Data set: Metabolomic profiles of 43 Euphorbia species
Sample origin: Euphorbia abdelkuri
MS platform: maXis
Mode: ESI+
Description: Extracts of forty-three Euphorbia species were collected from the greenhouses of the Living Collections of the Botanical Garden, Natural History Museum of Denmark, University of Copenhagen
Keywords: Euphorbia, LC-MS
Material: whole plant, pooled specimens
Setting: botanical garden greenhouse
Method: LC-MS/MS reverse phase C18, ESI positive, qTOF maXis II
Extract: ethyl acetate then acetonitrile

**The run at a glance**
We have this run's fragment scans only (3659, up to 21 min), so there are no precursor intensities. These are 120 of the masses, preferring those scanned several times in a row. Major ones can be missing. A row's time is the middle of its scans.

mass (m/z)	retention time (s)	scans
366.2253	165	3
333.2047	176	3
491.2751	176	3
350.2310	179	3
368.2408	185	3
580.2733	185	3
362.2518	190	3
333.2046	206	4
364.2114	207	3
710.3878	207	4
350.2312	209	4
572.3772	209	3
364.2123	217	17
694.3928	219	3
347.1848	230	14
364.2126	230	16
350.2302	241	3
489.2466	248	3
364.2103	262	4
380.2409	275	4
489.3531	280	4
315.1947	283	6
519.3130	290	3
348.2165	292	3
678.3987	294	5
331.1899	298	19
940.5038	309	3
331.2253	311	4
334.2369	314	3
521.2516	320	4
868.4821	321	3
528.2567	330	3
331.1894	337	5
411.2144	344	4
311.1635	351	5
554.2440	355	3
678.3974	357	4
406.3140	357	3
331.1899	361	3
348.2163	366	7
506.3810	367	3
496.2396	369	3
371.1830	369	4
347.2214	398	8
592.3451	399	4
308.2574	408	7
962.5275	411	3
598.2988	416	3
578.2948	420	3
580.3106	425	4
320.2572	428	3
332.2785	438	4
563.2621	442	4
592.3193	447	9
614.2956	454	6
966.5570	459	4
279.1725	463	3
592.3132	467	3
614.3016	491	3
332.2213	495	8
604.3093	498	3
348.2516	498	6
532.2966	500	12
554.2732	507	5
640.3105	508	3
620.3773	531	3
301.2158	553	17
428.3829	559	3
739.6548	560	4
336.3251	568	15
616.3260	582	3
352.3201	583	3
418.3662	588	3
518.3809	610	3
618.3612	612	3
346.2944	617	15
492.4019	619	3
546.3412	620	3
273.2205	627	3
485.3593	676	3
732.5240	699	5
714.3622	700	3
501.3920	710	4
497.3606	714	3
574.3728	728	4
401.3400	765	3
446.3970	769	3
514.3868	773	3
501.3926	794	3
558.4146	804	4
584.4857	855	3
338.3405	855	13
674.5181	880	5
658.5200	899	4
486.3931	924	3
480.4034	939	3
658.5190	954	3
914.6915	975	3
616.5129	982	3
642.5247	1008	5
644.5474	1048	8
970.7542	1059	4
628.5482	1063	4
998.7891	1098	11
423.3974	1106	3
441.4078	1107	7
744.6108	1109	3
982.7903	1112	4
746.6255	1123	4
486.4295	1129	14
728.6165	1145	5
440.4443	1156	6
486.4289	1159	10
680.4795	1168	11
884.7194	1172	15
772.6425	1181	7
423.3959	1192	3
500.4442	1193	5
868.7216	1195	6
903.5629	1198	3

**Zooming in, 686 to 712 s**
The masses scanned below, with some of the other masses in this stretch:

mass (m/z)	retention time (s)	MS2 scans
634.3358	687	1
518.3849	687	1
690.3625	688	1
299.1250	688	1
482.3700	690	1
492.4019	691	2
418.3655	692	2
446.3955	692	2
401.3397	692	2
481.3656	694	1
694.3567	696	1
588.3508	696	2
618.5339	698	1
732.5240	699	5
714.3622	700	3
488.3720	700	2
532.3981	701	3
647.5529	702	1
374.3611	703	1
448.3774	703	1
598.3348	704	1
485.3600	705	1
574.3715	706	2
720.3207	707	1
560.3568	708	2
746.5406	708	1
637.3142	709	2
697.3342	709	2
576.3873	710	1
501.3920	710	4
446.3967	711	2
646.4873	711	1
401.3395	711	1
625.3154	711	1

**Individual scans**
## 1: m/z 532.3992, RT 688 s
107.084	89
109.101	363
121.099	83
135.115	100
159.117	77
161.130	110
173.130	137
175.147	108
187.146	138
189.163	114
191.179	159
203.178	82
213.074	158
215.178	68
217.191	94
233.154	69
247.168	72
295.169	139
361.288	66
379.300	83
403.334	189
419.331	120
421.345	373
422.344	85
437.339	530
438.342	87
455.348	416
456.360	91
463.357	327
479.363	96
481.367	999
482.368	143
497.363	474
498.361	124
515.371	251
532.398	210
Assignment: Ion C32H54NO5+, likely [M+NH4]+ of C32H50O5; structure open.
Assigned peaks:
532.398 C32H54NO5+ precursor
515.371 C32H51O5+ loss of NH3
455.348 C30H47O3+ loss of C2H7NO2
437.339 C30H45O2+
421.345 C30H45O+
403.334 C30H43+
247.168 C16H23O2+
215.178 C16H23+
213.074 C10H13O5+
203.178 C15H23+
189.163 C14H21+
187.146 C14H19+
175.147 C13H19+
173.130 C13H17+
159.117 C12H15+
135.115 C10H15+
109.101 C8H13+
107.084 C8H11+

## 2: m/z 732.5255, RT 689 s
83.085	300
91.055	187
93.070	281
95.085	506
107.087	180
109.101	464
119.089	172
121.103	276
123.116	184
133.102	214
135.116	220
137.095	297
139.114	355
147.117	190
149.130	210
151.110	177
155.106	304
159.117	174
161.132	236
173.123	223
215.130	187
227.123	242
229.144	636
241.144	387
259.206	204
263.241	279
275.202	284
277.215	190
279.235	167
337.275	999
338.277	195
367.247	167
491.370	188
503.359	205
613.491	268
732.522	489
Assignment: By mass alone: 161.132 C12H17+, 155.106 C9H15O2+, 135.116 C10H15+, 123.116 C9H15+, 95.085 C7H11+, 83.085 C6H11+. No formula scored well. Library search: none.

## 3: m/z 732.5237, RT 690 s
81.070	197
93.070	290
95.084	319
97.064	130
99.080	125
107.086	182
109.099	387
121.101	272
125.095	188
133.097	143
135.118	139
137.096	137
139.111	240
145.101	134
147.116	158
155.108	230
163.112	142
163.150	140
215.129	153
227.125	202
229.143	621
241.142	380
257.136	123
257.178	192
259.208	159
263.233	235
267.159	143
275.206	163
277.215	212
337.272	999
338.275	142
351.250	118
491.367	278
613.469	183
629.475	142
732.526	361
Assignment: Best ion formula, uncertain: C39H74NO11+.
Assigned peaks:
732.526 C39H74NO11+ precursor
351.250 C21H35O4+
337.272 C21H37O3+
277.215 C18H29O2+
267.159 C18H21NO+•
257.136 C13H21O5+
241.142 C13H21O4+
229.143 C12H21O4+
215.129 C14H17NO+•
163.112 C11H15O+
147.116 C11H15+
145.101 C11H13+
139.111 C9H15O+
137.096 C9H13O+
125.095 C8H13O+
99.080 C6H11O+
97.064 C6H9O+
95.084 C7H11+
81.070 C6H9+

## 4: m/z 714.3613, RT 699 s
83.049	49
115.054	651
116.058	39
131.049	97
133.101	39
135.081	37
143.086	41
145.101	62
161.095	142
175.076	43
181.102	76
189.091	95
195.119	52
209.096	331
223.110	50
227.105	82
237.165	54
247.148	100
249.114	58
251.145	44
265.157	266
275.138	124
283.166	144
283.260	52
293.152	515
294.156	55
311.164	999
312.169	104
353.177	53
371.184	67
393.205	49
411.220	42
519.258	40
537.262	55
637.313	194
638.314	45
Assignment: Best ion formula, uncertain: C42H52NO9+.
Assigned peaks:
637.313 C40H45O7+ loss of C2H7NO2
537.262 C35H37O5+
393.205 C25H29O4+
371.184 C22H27O5+
353.177 C15H29O9+
311.164 C23H21N+•
293.152 C20H21O2+
283.260 C18H35O2+
283.166 C19H23O2+
265.157 C19H21O+
227.105 C15H15O2+
223.110 C16H15O+
189.091 C12H13O2+
161.095 C11H13O+
131.049 C9H7O+
115.054 C9H7+
83.049 C5H7O+

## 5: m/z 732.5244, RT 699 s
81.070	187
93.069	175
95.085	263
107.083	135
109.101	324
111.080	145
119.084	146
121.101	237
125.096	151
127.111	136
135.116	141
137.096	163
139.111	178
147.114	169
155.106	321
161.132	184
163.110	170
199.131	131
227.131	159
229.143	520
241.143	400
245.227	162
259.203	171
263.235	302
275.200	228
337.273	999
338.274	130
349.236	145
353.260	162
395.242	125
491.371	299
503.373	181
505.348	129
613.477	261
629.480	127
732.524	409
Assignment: By mass alone: 161.132 C12H17+, 155.106 C9H15O2+, 139.111 C9H15O+, 135.116 C10H15+, 127.111 C8H15O+, 119.084 C9H11+, 111.080 C7H11O+, 109.101 C8H13+, 95.085 C7H11+, 93.069 C7H9+. No formula scored well. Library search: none.

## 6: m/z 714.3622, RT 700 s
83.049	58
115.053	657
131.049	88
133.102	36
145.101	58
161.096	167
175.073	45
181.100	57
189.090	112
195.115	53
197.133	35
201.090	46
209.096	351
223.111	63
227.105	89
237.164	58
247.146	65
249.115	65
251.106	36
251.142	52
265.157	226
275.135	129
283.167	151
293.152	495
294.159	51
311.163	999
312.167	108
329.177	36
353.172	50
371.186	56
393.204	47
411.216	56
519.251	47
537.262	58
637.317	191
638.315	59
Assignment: Ion C42H52NO9+, likely [M+NH4]+ of C42H48O9; structure open.
Assigned peaks:
537.262 C35H37O5+
519.251 C35H35O4+
411.216 C25H31O5+
393.204 C25H29O4+
353.172 C22H25O4+
311.163 C20H23O3+
293.152 C20H21O2+
283.167 C19H23O2+
265.157 C19H21O+
251.142 C18H19O+
247.146 C19H19+
227.105 C15H15O2+
223.111 C16H15O+
201.090 C13H13O2+
195.115 C15H15+
189.090 C12H13O2+
181.100 C14H13+
175.073 C11H11O2+
161.096 C11H13O+
145.101 C11H13+
131.049 C9H7O+
115.053 C9H7+
83.049 C5H7O+

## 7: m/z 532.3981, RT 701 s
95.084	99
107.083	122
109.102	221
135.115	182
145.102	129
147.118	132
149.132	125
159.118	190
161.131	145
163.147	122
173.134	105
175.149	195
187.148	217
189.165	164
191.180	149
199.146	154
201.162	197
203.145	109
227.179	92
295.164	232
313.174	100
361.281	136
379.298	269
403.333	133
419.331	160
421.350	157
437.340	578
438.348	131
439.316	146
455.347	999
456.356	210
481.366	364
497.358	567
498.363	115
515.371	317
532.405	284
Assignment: Ion C32H54NO5+, likely [M+NH4]+ of C32H50O5; structure open.
Assigned peaks:
515.371 C32H51O5+ loss of NH3
497.358 C32H49O4+ loss of H2O + NH3
456.356 C30H48O3+•
455.347 C30H47O3+ loss of C2H7NO2
439.316 C29H43O3+
437.340 C30H45O2+
421.350 C26H47NO3+•
403.333 C30H43+
201.162 C15H21+
199.146 C15H19+
187.148 C14H19+
163.147 C12H19+
161.131 C12H17+
135.115 C10H15+
95.084 C7H11+

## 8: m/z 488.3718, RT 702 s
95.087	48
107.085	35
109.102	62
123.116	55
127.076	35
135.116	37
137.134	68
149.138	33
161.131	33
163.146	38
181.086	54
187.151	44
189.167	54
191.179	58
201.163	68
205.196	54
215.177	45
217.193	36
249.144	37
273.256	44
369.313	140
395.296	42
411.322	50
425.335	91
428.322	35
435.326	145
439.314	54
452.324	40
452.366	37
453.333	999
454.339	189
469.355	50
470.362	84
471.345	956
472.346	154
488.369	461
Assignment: Ion C30H50NO4+, likely [M+NH4]+ of C30H46O4; structure open.
Assigned peaks:
488.369 C30H50NO4+ precursor
471.345 C30H47O4+ loss of NH3
470.362 C30H48NO3+ loss of H2O
453.333 C30H45O3+ loss of H2O + NH3
411.322 C28H43O2+ loss of C2H7NO2
369.313 C26H41O+
273.256 C20H33+
201.163 C15H21+
123.116 C9H15+

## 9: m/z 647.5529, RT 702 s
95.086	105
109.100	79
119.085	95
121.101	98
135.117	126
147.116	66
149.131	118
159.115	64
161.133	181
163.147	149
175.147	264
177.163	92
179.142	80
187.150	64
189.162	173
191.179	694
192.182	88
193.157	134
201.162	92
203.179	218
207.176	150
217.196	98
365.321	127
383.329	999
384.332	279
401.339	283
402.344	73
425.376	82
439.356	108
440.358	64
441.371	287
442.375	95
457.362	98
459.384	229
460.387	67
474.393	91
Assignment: By mass alone: 163.147 C12H19+, 159.115 C12H15+, 147.116 C11H15+, 119.085 C9H11+, 109.100 C8H13+. No formula scored well. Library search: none.

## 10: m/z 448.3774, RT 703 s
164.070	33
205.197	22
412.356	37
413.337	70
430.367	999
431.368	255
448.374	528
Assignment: The ion is C28H50NO3+.
Assigned peaks:
448.374 C28H50NO3+ precursor
430.367 C28H48NO2+ loss of H2O

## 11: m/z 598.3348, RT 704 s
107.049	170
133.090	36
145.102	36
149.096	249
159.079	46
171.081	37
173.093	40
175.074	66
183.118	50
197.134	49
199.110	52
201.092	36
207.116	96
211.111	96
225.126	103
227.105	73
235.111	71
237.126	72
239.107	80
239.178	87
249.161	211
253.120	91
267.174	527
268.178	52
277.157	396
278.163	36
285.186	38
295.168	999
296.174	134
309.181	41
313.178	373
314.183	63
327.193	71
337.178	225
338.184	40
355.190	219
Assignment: Ion C34H48NO8+, likely [M+NH4]+ of C34H44O8; structure open. Class: Prenol lipids.
Assigned peaks:
355.190 C22H27O4+
337.178 C22H25O3+
327.193 C21H27O3+
313.178 C20H25O3+
295.168 C20H23O2+
277.157 C20H21O+
253.120 C17H17O2+
249.161 C19H21+
239.178 C18H23+
237.126 C17H17O+
235.111 C17H15O+
227.105 C15H15O2+
225.126 C16H17O+
211.111 C15H15O+
207.116 C16H15+
199.110 C14H15O+
175.074 C11H11O2+
159.079 C11H11O+
107.049 C7H7O+

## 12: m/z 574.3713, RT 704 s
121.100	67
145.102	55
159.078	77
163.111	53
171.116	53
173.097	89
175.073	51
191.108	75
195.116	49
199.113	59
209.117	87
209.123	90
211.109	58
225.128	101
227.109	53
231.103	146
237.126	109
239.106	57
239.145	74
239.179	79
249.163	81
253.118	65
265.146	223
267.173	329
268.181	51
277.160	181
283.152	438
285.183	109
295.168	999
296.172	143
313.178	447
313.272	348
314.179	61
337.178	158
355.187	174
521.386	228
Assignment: By mass alone: 171.116 C13H15+. No formula scored well. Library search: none.

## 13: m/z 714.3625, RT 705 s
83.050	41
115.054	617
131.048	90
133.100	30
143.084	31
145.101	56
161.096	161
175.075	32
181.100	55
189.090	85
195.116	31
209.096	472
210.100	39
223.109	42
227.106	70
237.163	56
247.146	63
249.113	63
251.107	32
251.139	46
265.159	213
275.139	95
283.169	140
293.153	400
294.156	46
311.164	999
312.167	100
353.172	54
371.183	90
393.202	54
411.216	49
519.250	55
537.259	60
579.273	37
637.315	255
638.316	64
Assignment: Best ion formula, uncertain: C42H52NO9+.
Assigned peaks:
537.259 C35H37O5+
519.250 C35H35O4+
393.202 C25H29O4+
371.183 C22H27O5+
353.172 C22H25O4+
311.164 C23H21N+•
293.153 C20H21O2+
247.146 C19H19+
237.163 C18H21+
227.106 C15H15O2+
223.109 C16H15O+
189.090 C12H13O2+
181.100 C14H13+
145.101 C11H13+
131.048 C9H7O+
115.054 C9H7+

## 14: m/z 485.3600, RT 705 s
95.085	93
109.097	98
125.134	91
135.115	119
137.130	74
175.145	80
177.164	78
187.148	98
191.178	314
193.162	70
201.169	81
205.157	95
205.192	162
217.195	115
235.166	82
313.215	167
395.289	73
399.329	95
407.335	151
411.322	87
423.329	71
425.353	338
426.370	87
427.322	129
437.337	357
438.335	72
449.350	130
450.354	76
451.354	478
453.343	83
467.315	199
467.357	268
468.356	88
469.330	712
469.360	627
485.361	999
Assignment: The ion is C31H49O4+.

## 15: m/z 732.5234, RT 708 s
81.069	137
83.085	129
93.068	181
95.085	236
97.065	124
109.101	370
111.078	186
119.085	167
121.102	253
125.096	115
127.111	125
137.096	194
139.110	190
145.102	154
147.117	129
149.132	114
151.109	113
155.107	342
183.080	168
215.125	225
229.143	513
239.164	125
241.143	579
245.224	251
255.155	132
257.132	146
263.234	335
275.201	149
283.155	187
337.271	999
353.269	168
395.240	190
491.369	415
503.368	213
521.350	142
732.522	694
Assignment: By mass alone: 119.085 C9H11+, 109.101 C8H13+, 95.085 C7H11+, 83.085 C6H11+, 81.069 C6H9+. No formula scored well. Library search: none.

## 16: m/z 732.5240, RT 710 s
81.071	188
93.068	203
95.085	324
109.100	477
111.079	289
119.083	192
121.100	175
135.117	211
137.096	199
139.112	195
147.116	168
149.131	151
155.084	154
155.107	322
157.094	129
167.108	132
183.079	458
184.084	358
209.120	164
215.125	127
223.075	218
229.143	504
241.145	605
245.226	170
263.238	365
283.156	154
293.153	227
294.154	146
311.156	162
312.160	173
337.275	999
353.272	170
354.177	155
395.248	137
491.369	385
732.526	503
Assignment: By mass alone: 155.084 C12H11+, 147.116 C11H15+, 109.100 C8H13+, 95.085 C7H11+. No formula scored well. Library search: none.

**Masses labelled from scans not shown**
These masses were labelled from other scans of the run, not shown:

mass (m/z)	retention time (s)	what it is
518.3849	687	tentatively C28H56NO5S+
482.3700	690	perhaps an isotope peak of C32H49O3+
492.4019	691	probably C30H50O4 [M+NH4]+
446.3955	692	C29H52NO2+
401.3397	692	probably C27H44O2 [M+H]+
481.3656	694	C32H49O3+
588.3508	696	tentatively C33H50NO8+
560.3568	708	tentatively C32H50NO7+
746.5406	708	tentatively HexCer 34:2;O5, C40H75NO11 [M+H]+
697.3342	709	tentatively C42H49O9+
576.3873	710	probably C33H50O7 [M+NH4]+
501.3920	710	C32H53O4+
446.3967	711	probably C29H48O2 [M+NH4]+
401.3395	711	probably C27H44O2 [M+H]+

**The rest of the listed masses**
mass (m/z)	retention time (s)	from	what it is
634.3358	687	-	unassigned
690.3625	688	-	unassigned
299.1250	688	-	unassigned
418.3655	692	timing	probably [M+NH4]+ of the molecule that gives 401.3397 (C27H44O2)
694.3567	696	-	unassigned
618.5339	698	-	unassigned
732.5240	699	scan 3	tentatively C39H74NO11+
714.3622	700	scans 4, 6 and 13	probably C42H48O9 [M+NH4]+
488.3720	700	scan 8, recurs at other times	probably C30H46O4 [M+NH4]+ (perhaps background, or a peak's tail)
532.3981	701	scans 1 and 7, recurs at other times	probably C32H50O5 [M+NH4]+ (perhaps background, or a peak's tail)
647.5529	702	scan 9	unassigned
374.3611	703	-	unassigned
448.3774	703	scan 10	C28H50NO3+
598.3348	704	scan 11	probably C34H44O8 [M+NH4]+
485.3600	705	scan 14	probably C31H49O4+
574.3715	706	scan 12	unassigned
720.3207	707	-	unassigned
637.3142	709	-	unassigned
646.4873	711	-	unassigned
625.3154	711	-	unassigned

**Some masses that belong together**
- At 692 s, 2 masses probably come from one molecule, C27H44O2: 401.3397 [M+H]+ and 418.3655 [M+NH4]+.